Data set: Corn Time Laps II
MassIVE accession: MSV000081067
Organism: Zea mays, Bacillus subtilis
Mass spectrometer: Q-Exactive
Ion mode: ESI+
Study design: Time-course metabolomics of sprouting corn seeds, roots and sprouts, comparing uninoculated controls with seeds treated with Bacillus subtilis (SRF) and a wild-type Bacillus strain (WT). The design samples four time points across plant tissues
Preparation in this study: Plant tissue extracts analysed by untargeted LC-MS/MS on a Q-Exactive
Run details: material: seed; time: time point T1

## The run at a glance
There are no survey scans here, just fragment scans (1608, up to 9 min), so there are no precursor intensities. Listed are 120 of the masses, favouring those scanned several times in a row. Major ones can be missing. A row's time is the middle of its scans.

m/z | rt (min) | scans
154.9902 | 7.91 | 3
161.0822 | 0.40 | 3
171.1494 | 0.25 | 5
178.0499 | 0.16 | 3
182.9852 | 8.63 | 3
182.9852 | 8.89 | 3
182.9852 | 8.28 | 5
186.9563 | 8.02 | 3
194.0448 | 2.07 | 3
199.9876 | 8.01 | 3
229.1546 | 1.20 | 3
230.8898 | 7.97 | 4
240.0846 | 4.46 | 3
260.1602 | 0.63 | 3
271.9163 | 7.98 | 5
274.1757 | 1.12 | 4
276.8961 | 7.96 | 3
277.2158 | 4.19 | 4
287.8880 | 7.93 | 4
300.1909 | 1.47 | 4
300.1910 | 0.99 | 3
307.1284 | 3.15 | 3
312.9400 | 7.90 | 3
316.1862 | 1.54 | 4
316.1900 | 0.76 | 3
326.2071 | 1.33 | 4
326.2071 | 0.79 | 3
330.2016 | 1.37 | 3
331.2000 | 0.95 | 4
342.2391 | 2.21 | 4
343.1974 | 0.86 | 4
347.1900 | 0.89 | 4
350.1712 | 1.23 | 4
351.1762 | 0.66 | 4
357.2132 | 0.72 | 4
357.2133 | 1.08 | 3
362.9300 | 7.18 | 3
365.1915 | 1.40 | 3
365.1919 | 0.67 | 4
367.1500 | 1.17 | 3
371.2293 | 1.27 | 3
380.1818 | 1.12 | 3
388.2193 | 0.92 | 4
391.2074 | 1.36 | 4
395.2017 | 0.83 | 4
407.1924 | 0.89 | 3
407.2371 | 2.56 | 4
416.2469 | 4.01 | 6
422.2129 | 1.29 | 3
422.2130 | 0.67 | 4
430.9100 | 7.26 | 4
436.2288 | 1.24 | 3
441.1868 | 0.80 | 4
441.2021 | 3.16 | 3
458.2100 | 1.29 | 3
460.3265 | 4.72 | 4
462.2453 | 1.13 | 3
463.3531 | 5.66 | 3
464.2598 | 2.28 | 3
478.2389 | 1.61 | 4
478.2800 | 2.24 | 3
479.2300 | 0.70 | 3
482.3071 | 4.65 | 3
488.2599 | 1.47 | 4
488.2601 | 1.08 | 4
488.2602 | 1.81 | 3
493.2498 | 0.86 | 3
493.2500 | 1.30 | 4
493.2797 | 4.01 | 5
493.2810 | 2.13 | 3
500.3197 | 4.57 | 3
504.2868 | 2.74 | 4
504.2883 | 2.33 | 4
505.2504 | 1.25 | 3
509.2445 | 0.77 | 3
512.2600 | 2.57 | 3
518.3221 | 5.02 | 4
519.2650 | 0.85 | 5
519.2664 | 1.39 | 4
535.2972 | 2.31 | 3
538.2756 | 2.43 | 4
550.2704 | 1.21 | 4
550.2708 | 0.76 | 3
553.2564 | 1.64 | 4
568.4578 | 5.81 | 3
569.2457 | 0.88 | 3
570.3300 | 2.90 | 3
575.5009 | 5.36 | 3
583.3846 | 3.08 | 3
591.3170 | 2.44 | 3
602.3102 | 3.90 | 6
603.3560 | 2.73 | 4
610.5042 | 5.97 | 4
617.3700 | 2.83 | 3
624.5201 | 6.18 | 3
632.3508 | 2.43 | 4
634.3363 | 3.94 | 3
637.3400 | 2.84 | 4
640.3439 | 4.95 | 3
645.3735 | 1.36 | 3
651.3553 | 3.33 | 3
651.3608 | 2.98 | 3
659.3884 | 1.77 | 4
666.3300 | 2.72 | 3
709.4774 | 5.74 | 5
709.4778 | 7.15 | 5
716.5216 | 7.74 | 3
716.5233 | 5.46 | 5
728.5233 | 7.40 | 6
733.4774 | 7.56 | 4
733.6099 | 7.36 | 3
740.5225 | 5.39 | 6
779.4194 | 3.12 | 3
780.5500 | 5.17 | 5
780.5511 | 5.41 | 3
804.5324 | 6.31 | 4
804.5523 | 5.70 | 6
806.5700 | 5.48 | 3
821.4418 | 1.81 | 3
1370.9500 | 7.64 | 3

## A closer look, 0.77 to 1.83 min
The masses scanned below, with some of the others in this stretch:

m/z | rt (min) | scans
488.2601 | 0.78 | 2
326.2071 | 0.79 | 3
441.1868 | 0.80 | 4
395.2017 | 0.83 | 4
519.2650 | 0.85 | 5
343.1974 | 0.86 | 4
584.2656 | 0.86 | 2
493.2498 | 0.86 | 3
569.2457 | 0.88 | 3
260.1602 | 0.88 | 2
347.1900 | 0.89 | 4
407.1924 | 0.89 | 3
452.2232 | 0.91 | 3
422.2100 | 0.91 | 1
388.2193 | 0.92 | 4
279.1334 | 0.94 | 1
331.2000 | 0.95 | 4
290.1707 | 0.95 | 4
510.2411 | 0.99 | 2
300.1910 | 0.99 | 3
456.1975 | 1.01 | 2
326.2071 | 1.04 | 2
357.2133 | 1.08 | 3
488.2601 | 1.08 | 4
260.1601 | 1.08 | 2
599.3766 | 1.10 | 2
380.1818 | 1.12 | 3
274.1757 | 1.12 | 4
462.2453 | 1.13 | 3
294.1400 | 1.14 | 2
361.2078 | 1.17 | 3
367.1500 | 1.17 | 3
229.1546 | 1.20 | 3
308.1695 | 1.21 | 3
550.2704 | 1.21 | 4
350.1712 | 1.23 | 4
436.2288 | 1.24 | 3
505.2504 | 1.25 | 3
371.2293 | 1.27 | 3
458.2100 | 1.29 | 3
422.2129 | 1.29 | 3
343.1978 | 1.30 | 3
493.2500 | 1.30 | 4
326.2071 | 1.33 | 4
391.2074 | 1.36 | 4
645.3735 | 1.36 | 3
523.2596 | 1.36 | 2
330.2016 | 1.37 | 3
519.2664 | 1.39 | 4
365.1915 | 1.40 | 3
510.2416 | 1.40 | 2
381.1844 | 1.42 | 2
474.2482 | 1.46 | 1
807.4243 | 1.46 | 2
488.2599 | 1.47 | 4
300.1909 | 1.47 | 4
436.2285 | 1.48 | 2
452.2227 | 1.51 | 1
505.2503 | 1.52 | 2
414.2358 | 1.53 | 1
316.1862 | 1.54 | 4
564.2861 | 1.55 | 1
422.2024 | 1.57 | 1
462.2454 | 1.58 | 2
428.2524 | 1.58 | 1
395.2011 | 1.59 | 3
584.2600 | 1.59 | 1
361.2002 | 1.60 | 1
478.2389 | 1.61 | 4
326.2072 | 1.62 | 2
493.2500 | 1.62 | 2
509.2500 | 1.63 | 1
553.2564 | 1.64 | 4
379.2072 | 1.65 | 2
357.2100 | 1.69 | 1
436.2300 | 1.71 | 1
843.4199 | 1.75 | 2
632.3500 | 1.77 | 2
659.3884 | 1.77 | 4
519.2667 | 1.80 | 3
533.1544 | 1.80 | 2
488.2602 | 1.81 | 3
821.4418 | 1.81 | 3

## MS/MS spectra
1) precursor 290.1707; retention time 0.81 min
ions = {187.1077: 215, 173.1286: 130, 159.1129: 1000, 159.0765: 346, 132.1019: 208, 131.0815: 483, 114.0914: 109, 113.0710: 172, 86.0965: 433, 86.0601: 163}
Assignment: Ion C12H24N3O5+, likely [M+H]+ of C12H23N3O5; structure open. (p = 1.00).
Fragment ions:
- 86.0601: C4H8NO+
- 86.0965: C5H12N+
- 113.0710: C5H9N2O+
- 114.0914: C6H12NO+
- 131.0815: C5H11N2O2+
- 132.1019: C6H14NO2+
- 159.0765: C6H11N2O3+
- 159.1129: C7H15N2O2+
- 173.1286: C8H17N2O2+
- 187.1077: C8H15N2O3+

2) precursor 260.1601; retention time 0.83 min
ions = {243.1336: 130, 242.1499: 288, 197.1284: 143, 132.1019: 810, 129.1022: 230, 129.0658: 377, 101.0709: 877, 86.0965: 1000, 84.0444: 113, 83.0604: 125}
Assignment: The ion is C11H22N3O4+. (p = 1.00). Likely class: Carboxylic acids and derivatives.
Fragment ions:
- 83.0604: C4H7N2+
- 84.0444: C4H6NO+
- 86.0965: C5H12N+
- 101.0709: C4H9N2O+
- 129.0658: C5H9N2O2+
- 129.1022: C6H13N2O+
- 132.1019: C6H14NO2+
- 197.1284: C10H17N2O2+ loss of CH5NO2
- 242.1499: C11H20N3O3+ loss of H2O
- 243.1336: C11H19N2O4+ loss of NH3

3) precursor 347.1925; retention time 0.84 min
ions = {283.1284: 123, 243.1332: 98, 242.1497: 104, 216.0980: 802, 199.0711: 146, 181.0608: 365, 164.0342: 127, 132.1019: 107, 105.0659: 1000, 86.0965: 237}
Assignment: Ion C14H27N4O6+, likely [M+H]+ of C14H26N4O6; structure open. (p = 1.00).
Fragment ions:
- 86.0965: C5H12N+
- 105.0659: C3H9N2O2+
- 132.1019: C6H14NO2+
- 164.0342: C8H6NO3+
- 181.0608: C8H9N2O3+
- 199.0711: C8H11N2O4+
- 216.0980: C8H14N3O4+
- 242.1497: C11H20N3O3+
- 243.1332: C11H19N2O4+
- 283.1284: C13H19N2O5+

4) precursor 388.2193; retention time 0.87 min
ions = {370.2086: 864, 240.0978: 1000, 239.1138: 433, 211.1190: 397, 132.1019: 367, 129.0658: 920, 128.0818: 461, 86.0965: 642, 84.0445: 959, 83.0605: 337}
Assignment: Ion C16H30N5O6+, likely [M+H]+ of C16H29N5O6; structure open. (p = 1.00).
Ranked candidates for C16H29N5O6 [M+H]+:
- 0.28 Gln-Gln-Leu, CC(C)CC(NC(=O)C(CCC(N)=O)NC(=O)C(N)CCC(N)=O)C(=O)O
- 0.15 Gln-Gln-Ile, CCC(C)C(NC(=O)C(CCC(N)=O)NC(=O)C(N)CCC(N)=O)C(=O)O
- 0.57 something else
Fragment ions:
- 83.0605: C4H7N2+
- 84.0445: C4H6NO+
- 86.0965: C5H12N+
- 128.0818: C5H10N3O+
- 129.0658: C5H9N2O2+
- 132.1019: C6H14NO2+
- 239.1138: C10H15N4O3+
- 240.0978: C10H14N3O4+
- 370.2086: C16H28N5O5+ loss of H2O

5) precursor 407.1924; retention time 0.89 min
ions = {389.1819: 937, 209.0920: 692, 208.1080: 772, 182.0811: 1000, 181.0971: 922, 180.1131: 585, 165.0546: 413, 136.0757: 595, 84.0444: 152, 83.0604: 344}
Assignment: Tentatively Gln-Pro-Tyr, NC(=O)CCC(N)C(=O)N1CCCC1C(=O)NC(Cc1ccc(O)cc1)C(=O)O or a related isomer (C19H26N4O6, [M+H]+). (p = 0.68).
Fragment ions:
- 83.0604: C4H7N2+
- 84.0444: C4H6NO+
- 136.0757: C8H10NO+
- 165.0546: C9H9O3+
- 180.1131: C9H14N3O+
- 181.0971: C9H13N2O2+
- 182.0811: C9H12NO3+
- 208.1080: C10H14N3O2+
- 209.0920: C10H13N2O3+
- 389.1819: C19H25N4O5+ loss of H2O

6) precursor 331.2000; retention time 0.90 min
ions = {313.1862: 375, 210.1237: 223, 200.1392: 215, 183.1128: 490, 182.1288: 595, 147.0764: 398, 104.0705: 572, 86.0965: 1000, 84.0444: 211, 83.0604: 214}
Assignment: By mass alone: 147.0764 C5H11N2O3+, 104.0705 C4H10NO2+, 86.0965 C5H12N+, 84.0444 C4H6NO+, 83.0604 C4H7N2+. Possible markers: 86.0965 (leucine or isoleucine immonium), 84.0444 (glutamate or glutamine fragment). Formula: undetermined. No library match.

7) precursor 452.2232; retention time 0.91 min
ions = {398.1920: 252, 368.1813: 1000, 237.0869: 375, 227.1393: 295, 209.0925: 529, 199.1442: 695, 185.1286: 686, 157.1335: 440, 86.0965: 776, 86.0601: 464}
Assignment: Ion C18H34N3O10+, likely [M+H]+ of C18H33N3O10; structure open. A better scan would help confirm this. (p = 0.81).
Fragment ions:
- 86.0601: C4H8NO+
- 86.0965: C5H12N+
- 157.1335: C8H17N2O+
- 185.1286: C9H17N2O2+
- 199.1442: C10H19N2O2+
- 209.0925: C10H13N2O3+
- 227.1393: C11H19N2O3+
- 237.0869: C11H13N2O4+
- 368.1813: C17H26N3O6+
- 398.1920: C18H28N3O7+ loss of 3 H2O

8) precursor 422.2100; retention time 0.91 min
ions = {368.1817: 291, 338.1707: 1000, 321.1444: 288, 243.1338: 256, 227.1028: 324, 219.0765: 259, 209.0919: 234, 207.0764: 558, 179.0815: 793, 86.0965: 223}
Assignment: Ion formula probably C17H32N3O9+. A better scan would help confirm this. (p = 0.50).
Fragment ions:
- 86.0965: C5H12N+
- 179.0815: C9H11N2O2+
- 207.0764: C10H11N2O3+
- 209.0919: C10H13N2O3+
- 219.0765: C11H11N2O3+
- 227.1028: C10H15N2O4+
- 243.1338: C11H19N2O4+
- 321.1444: C16H21N2O5+
- 338.1707: C16H24N3O5+
- 368.1817: C17H26N3O6+ loss of 3 H2O

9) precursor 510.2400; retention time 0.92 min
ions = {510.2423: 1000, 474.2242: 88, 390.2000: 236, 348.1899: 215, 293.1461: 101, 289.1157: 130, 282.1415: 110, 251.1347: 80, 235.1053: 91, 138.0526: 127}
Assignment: Ion C22H37N3NaO9+, likely [M+Na]+ of C22H37N3O9; structure open. (p = 0.88).
Ranked candidates for C22H37N3O9 [M+Na]+:
- 0.12 CC(C)CC(NCC(=O)C(O)C(O)C(O)CO)C(=O)N1CCCC1C(=O)N1CCCC1C(=O)O (in silico)
- 0.06 CCC(C)C(NCC(=O)C(O)C(O)C(O)CO)C(=O)N1CCCC1C(=O)N1CCCC1C(=O)O (in silico)
- 0.82 something else
Fragment ions:
- 138.0526: C5H9NNaO2+
- 235.1053: C10H16N2NaO3+
- 282.1415: C11H21N3NaO4+
- 289.1157: C13H18N2NaO4+
- 293.1461: C13H22N2NaO4+
- 348.1899: C16H27N3NaO4+
- 510.2423: C22H37N3NaO9+ (precursor)

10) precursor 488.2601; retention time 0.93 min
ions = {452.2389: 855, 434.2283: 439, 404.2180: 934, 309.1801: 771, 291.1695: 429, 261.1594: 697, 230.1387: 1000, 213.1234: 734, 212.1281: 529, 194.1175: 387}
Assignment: Ion C22H38N3O9+, likely [M+H]+ of C22H37N3O9; structure open. (p = 0.85).
Ranked candidates for C22H37N3O9 [M+H]+:
- 0.09 CC(C)CC(NCC(=O)C(O)C(O)C(O)CO)C(=O)N1CCCC1C(=O)N1CCCC1C(=O)O (in silico)
- 0.05 CCC(C)C(NCC(=O)C(O)C(O)C(O)CO)C(=O)N1CCCC1C(=O)N1CCCC1C(=O)O (in silico)
- 0.86 something else
Fragment ions:
- 194.1175: C11H16NO2+
- 212.1281: C11H18NO3+
- 213.1234: C10H17N2O3+
- 230.1387: C11H20NO4+
- 261.1594: C15H21N2O2+
- 291.1695: C16H23N2O3+
- 309.1801: C16H25N2O4+
- 404.2180: C21H30N3O5+
- 434.2283: C22H32N3O6+ loss of 3 H2O
- 452.2389: C22H34N3O7+ loss of 2 H2O

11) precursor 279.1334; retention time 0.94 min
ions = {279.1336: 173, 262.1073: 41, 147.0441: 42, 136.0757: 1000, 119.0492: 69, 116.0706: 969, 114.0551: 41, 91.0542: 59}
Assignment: [M+H]+, C14H18N2O4, c1cc(CC(N)C(=O)N2CCCC2C(=O)O)ccc1O, tyrosyl-proline [level 2].
Fragment ions:
- 91.0542: C7H7+ benzyl/tropylium
- 114.0551: C5H8NO2+
- 116.0706: C5H10NO2+
- 119.0492: C8H7O+
- 136.0757: C8H10NO+ tyrosine immonium
- 147.0441: C9H7O2+
- 262.1073: C14H16NO4+ loss of NH3
- 279.1336: C14H19N2O4+ (precursor)

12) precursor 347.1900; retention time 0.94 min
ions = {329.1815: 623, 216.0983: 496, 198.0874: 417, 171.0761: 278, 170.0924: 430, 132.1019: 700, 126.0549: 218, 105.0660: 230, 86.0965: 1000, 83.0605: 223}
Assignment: Ion formula probably C14H27N4O6+. A better scan would help confirm this. (p = 0.73).
Fragment ions:
- 83.0605: C4H7N2+
- 86.0965: C5H12N+
- 105.0660: C3H9N2O2+
- 126.0549: C6H8NO2+
- 132.1019: C6H14NO2+
- 170.0924: C7H12N3O2+
- 171.0761: C7H11N2O3+
- 198.0874: C8H12N3O3+
- 216.0983: C8H14N3O4+
- 329.1815: C14H25N4O5+ loss of H2O

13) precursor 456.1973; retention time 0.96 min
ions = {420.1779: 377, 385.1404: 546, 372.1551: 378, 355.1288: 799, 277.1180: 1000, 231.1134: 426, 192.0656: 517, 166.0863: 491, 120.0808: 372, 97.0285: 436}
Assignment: Likely metal adduct ion. (p = 0.50)

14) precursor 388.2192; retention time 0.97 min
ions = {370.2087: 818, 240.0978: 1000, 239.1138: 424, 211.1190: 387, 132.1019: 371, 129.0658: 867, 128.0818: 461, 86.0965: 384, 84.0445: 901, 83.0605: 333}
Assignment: Ion C16H30N5O6+, likely [M+H]+ of C16H29N5O6; structure open. (p = 1.00).
Ranked candidates for C16H29N5O6 [M+H]+:
- 0.28 Gln-Gln-Leu, CC(C)CC(NC(=O)C(CCC(N)=O)NC(=O)C(N)CCC(N)=O)C(=O)O
- 0.15 Gln-Gln-Ile, CCC(C)C(NC(=O)C(CCC(N)=O)NC(=O)C(N)CCC(N)=O)C(=O)O
- 0.57 something else
Fragment ions:
- 83.0605: C4H7N2+
- 84.0445: C4H6NO+
- 86.0965: C5H12N+
- 128.0818: C5H10N3O+
- 129.0658: C5H9N2O2+
- 132.1019: C6H14NO2+
- 239.1138: C10H15N4O3+
- 240.0978: C10H14N3O4+
- 370.2087: C16H28N5O5+ loss of H2O

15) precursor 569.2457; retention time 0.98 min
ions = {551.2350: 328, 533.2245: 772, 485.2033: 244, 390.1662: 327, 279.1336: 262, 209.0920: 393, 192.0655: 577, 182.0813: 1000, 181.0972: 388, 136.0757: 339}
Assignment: Ion C25H37N4O11+, likely [M+H]+ of C25H36N4O11; structure open. (p = 0.83).
Ranked candidates for C25H36N4O11 [M+H]+:
- 0.11 NC(=O)CCC(NCC(=O)C(O)C(O)C(O)CO)C(=O)N1CCCC1C(=O)NC(Cc1ccc(O)cc1)C(=O)O (in silico)
- 0.89 something else
Fragment ions:
- 136.0757: C8H10NO+
- 181.0972: C9H13N2O2+
- 182.0813: C9H12NO3+
- 192.0655: C10H10NO3+
- 209.0920: C10H13N2O3+
- 279.1336: C14H19N2O4+
- 390.1662: C19H24N3O6+
- 533.2245: C25H33N4O9+ loss of 2 H2O
- 551.2350: C25H35N4O10+ loss of H2O

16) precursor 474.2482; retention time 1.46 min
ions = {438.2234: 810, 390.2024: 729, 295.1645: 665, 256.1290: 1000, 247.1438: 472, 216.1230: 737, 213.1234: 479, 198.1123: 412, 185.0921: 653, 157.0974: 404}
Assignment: Formula: undetermined. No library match.

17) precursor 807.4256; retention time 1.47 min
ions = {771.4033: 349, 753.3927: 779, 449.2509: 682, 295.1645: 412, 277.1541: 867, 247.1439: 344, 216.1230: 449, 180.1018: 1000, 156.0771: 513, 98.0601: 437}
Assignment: Neutral losses: 2 H2O to 771.4033, 3 H2O to 753.3927. Formula: undetermined. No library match.

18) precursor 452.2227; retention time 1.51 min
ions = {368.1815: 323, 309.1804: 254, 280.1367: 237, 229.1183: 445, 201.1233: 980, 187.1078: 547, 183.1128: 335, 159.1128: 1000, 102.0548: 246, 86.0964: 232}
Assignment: Ion C18H34N3O10+, likely [M+H]+ of C18H33N3O10; structure open. A better scan would help confirm this. (p = 0.78).
Fragment ions:
- 86.0964: C5H12N+
- 102.0548: C4H8NO2+
- 159.1128: C7H15N2O2+
- 183.1128: C9H15N2O2+
- 187.1078: C8H15N2O3+
- 201.1233: C9H17N2O3+
- 229.1183: C10H17N2O4+
- 309.1804: C16H25N2O4+
- 368.1815: C17H26N3O6+

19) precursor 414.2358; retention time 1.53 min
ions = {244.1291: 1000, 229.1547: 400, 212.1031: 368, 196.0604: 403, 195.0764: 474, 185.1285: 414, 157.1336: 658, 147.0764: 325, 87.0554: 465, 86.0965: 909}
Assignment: Ion C18H32N5O6+, likely [M+H]+ of C18H31N5O6; structure open. (p = 0.83).
Fragment ions:
- 86.0965: C5H12N+
- 87.0554: C3H7N2O+
- 147.0764: C5H11N2O3+
- 157.1336: C8H17N2O+
- 185.1285: C9H17N2O2+
- 195.0764: C9H11N2O3+
- 196.0604: C9H10NO4+
- 212.1031: C9H14N3O3+
- 229.1547: C11H21N2O3+
- 244.1291: C10H18N3O4+

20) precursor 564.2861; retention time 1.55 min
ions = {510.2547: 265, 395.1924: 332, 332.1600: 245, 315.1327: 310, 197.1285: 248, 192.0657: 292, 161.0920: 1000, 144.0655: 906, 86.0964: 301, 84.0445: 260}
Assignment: Neutral losses: 3 H2O to 510.2547. By mass alone: 144.0655 C6H10NO3+, 86.0964 C5H12N+, 84.0445 C4H6NO+. Possible markers: 86.0964 (leucine or isoleucine immonium), 84.0445 (glutamate or glutamine fragment). Formula: undetermined. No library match.

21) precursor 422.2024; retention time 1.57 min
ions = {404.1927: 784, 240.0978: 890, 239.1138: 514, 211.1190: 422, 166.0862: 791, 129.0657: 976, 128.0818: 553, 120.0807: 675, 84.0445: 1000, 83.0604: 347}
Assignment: Ion C19H28N5O6+, likely [M+H]+ of C19H27N5O6; structure open. A better scan would help confirm this. (p = 0.71).
Ranked candidates for C19H27N5O6 [M+H]+:
- 0.44 Gln-Gln-Phe, NC(=O)CCC(N)C(=O)NC(CCC(N)=O)C(=O)NC(Cc1ccccc1)C(=O)O
- 0.56 something else
Fragment ions:
- 83.0604: C4H7N2+
- 84.0445: C4H6NO+
- 120.0807: C8H10N+
- 128.0818: C5H10N3O+
- 129.0657: C5H9N2O2+
- 166.0862: C9H12NO2+
- 239.1138: C10H15N4O3+
- 240.0978: C10H14N3O4+
- 404.1927: C19H26N5O5+ loss of H2O

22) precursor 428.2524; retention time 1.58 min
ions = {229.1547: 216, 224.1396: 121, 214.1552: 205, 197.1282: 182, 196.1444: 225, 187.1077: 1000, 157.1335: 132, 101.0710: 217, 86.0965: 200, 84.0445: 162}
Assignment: Ion C19H34N5O6+, likely [M+H]+ of C19H33N5O6; structure open. (p = 0.71).
Fragment ions:
- 84.0445: C4H6NO+
- 86.0965: C5H12N+
- 101.0710: C4H9N2O+
- 157.1335: C8H17N2O+
- 187.1077: C8H15N2O3+
- 196.1444: C10H18N3O+
- 197.1282: C10H17N2O2+
- 214.1552: C10H20N3O2+
- 224.1396: C11H18N3O2+
- 229.1547: C11H21N2O3+

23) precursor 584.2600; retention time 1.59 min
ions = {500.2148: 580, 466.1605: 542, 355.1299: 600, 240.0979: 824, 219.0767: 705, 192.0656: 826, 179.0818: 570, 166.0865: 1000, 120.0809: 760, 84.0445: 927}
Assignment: By mass alone: 120.0809 C8H10N+, 84.0445 C4H6NO+. Possible markers: 120.0809 (phenylalanine immonium), 84.0445 (glutamate or glutamine fragment). Formula: undetermined. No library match.

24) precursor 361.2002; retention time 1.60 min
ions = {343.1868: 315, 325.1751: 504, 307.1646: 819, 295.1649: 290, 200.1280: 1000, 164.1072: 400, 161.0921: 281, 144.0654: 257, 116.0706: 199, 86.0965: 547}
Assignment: By mass alone: 144.0654 C6H10NO3+, 116.0706 C5H10NO2+, 86.0965 C5H12N+. Possible markers: 86.0965 (leucine or isoleucine immonium). Formula: undetermined. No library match.

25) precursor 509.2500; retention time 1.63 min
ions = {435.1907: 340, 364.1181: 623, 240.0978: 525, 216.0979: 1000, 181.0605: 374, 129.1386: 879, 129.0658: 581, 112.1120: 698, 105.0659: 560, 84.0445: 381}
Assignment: By mass alone: 129.1386 C7H17N2+, 129.0658 C5H9N2O2+, 112.1120 C7H14N+, 84.0445 C4H6NO+. Possible markers: 84.0445 (glutamate or glutamine fragment). Formula: undetermined. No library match.

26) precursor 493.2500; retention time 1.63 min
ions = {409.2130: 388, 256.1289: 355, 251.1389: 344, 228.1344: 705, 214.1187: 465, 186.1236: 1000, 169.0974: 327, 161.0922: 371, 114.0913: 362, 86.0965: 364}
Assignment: By mass alone: 86.0965 C5H12N+. Possible markers: 86.0965 (leucine or isoleucine immonium). Formula: undetermined. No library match.

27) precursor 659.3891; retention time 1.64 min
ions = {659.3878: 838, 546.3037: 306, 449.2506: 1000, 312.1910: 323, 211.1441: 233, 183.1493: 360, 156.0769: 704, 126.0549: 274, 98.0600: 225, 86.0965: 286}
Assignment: Ion C32H51N8O7+, likely [M+H]+ of C32H50N8O7; structure open. (p = 0.85).
Ranked candidates for C32H50N8O7 [M+H]+:
- 0.08 CC(C)CC(N)C(=O)N1CCCC1C(=O)N1CCCC1C(=O)N1CCCC1C(=O)NC(C(=O)NC(Cc1cnc[nH]1)C(=O)O)C(C)C (in silico)
- 0.04 CCC(C)C(N)C(=O)N1CCCC1C(=O)N1CCCC1C(=O)N1CCCC1C(=O)NC(C(=O)NC(Cc1cnc[nH]1)C(=O)O)C(C)C (in silico)
- 0.88 something else
Fragment ions:
- 86.0965: C5H12N+
- 98.0600: C5H8NO+
- 126.0549: C6H8NO2+
- 156.0769: C6H10N3O2+
- 183.1493: C10H19N2O+
- 211.1441: C11H19N2O2+
- 546.3037: C26H40N7O6+
- 659.3878: C32H51N8O7+ (precursor)

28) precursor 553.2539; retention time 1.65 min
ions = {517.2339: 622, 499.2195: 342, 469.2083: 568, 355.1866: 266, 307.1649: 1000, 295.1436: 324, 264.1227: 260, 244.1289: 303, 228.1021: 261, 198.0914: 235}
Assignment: Ion formula probably C25H37N4O10+. A better scan would help confirm this. (p = 0.59).
Fragment ions:
- 198.0914: C13H12NO+
- 228.1021: C14H14NO2+
- 244.1289: C10H18N3O4+
- 264.1227: C14H18NO4+
- 295.1436: C18H19N2O2+
- 307.1649: C16H23N2O4+
- 355.1866: C17H27N2O6+
- 499.2195: C25H31N4O7+ loss of 3 H2O

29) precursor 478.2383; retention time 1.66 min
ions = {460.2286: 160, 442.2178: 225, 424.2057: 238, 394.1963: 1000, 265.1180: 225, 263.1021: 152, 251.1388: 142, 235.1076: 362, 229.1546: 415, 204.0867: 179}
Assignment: Ion formula probably C20H36N3O10+. (p = 0.64).
Ranked candidates for C20H35N3O10 [M+H]+:
- 0.06 CC(C)CC(NC(=O)C1CCCN1C(=O)C(CO)NCC(=O)C(O)C(O)C(O)CO)C(=O)O (in silico)
- 0.04 CCC(C)C(NC(=O)C1CCCN1C(=O)C(CO)NCC(=O)C(O)C(O)C(O)CO)C(=O)O (in silico)
- 0.90 something else
Fragment ions:
- 204.0867: C8H14NO5+
- 229.1546: C11H21N2O3+
- 235.1076: C12H15N2O3+
- 251.1388: C13H19N2O3+
- 394.1963: C19H28N3O6+
- 442.2178: C20H32N3O8+ loss of 2 H2O
- 460.2286: C20H34N3O9+ loss of H2O

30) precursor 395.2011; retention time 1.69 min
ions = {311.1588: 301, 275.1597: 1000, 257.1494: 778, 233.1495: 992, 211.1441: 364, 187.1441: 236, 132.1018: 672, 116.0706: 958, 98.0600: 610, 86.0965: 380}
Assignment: Neutral losses: C6H10O5 to 233.1495. By mass alone: 116.0706 C5H10NO2+, 86.0965 C5H12N+. Possible markers: 86.0965 (leucine or isoleucine immonium). Ranked ion formulas (unconfirmed): C16H31N2O9+, score 0.12. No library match.

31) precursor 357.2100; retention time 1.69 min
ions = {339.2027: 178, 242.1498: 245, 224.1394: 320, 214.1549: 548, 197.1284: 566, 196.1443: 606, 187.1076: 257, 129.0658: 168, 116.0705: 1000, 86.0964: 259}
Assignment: Ion C16H29N4O5+, likely [M+H]+ of C16H28N4O5; structure open. (p = 0.73).
Fragment ions:
- 86.0964: C5H12N+
- 116.0705: C5H10NO2+
- 129.0658: C5H9N2O2+
- 187.1076: C8H15N2O3+
- 196.1443: C10H18N3O+
- 197.1284: C10H17N2O2+
- 214.1549: C10H20N3O2+
- 224.1394: C11H18N3O2+
- 242.1498: C11H20N3O3+
- 339.2027: C16H27N4O4+ loss of H2O

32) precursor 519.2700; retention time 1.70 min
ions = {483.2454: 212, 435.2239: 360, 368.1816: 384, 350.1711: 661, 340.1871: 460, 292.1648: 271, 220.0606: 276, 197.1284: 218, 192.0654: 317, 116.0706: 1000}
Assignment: Ion formula probably C22H39N4O10+. (p = 0.52).
Ranked candidates for C22H38N4O10 [M+H]+:
- 0.12 CC(C)CC(NC(=O)C(CCC(N)=O)NCC(=O)C(O)C(O)C(O)CO)C(=O)N1CCCC1C(=O)O (in silico)
- 0.88 something else
Fragment ions:
- 116.0706: C5H10NO2+
- 192.0654: C10H10NO3+
- 197.1284: C10H17N2O2+
- 220.0606: C11H10NO4+
- 292.1648: C15H22N3O3+
- 340.1871: C16H26N3O5+
- 350.1711: C19H26O6+•
- 368.1816: C17H26N3O6+
- 483.2454: C22H35N4O8+ loss of 2 H2O

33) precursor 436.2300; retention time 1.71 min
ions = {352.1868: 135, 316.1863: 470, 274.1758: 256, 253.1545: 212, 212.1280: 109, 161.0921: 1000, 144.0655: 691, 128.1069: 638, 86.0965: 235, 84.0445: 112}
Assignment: Ion formula probably C18H34N3O9+. (p = 0.63).
Fragment ions:
- 84.0445: C4H6NO+
- 86.0965: C5H12N+
- 128.1069: C7H14NO+
- 144.0655: C6H10NO3+
- 161.0921: C6H13N2O3+
- 212.1280: C11H18NO3+
- 253.1545: C13H21N2O3+
- 274.1758: C12H24N3O4+
- 316.1863: C14H26N3O5+
- 352.1868: C17H26N3O5+

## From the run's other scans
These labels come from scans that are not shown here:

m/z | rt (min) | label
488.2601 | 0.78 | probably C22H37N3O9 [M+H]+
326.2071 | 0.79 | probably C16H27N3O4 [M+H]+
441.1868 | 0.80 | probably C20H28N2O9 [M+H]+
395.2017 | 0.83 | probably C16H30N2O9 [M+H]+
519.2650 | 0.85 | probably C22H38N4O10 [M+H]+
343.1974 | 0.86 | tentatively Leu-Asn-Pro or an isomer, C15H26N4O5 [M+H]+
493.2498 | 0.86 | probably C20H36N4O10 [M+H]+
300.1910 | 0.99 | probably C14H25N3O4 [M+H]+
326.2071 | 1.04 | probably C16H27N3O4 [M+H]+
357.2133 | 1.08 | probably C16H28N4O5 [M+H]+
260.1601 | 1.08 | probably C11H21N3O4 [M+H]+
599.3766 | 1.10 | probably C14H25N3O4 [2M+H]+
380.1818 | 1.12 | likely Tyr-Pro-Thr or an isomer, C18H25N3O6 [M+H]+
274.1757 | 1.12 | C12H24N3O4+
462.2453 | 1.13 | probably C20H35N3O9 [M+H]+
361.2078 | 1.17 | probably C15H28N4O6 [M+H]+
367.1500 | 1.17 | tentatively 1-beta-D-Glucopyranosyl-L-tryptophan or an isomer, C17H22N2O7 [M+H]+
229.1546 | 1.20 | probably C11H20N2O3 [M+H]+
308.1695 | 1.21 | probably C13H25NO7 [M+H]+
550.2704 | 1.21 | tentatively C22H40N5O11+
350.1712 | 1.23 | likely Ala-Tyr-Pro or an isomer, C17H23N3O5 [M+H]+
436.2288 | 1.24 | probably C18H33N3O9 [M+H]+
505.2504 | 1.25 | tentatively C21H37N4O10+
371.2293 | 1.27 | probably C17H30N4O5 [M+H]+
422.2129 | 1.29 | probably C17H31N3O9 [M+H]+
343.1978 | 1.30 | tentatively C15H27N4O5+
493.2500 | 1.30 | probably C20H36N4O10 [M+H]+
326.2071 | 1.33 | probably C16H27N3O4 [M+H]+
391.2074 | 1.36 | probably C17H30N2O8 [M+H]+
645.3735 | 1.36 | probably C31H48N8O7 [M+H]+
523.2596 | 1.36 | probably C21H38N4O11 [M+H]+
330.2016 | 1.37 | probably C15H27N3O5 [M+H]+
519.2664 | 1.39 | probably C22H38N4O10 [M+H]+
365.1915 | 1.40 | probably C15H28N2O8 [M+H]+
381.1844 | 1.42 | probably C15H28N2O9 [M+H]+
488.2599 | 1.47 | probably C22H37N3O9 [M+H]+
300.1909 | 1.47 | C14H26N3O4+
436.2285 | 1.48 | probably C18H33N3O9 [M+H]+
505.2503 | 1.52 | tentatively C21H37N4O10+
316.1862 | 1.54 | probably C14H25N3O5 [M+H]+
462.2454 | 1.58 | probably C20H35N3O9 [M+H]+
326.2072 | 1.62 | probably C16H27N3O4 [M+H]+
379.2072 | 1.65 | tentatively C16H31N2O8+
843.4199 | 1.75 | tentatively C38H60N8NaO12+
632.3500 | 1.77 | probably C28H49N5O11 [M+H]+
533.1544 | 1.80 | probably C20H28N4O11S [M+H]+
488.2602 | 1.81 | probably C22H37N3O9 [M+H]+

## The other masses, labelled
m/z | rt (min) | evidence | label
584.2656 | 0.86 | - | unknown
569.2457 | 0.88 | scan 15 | probably C25H36N4O11 [M+H]+
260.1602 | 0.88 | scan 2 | C11H22N3O4+
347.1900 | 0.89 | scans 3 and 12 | probably C14H26N4O6 [M+H]+
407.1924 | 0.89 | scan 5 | tentatively Gln-Pro-Tyr or an isomer, C19H26N4O6 [M+H]+
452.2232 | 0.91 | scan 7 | probably C18H33N3O10 [M+H]+
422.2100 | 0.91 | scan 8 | tentatively C17H32N3O9+
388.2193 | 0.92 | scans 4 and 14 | probably C16H29N5O6 [M+H]+
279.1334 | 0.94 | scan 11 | putatively tyrosyl-proline, C14H18N2O4 [M+H]+
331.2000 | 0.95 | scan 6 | unknown
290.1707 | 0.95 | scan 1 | probably C12H23N3O5 [M+H]+
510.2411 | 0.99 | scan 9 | probably C22H37N3O9 [M+Na]+
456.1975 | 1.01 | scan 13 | probably a metal adduct ion
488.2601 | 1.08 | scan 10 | probably C22H37N3O9 [M+H]+
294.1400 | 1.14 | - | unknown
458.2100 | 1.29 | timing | probably [M+Na]+ of the molecule that gives 436.2288 (C18H33N3O9)
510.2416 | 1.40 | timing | probably [M+Na]+ of the molecule that gives 488.2599 (C22H37N3O9)
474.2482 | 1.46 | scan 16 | unknown
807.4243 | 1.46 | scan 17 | unknown
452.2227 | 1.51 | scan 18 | probably C18H33N3O10 [M+H]+
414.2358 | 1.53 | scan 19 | probably C18H31N5O6 [M+H]+
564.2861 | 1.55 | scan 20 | unknown
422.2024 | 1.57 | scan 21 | probably C19H27N5O6 [M+H]+
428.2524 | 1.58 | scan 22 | probably C19H33N5O6 [M+H]+
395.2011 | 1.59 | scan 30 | unknown
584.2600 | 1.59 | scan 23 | unknown
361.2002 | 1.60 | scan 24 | unknown
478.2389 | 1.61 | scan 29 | tentatively C20H36N3O10+
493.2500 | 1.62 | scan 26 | unknown
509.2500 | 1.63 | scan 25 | unknown
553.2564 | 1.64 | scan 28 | tentatively C25H37N4O10+
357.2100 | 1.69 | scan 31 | probably C16H28N4O5 [M+H]+
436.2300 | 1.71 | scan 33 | tentatively C18H34N3O9+
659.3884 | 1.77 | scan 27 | probably C32H50N8O7 [M+H]+
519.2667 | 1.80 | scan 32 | tentatively C22H39N4O10+
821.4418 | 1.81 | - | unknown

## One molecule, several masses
- At 1.24 min, 2 masses probably come from one molecule, C18H33N3O9: 436.2288 [M+H]+ and 458.2100 [M+Na]+.
- At 1.47 min, 2 masses probably come from one molecule, C22H37N3O9: 488.2599 [M+H]+ and 510.2416 [M+Na]+.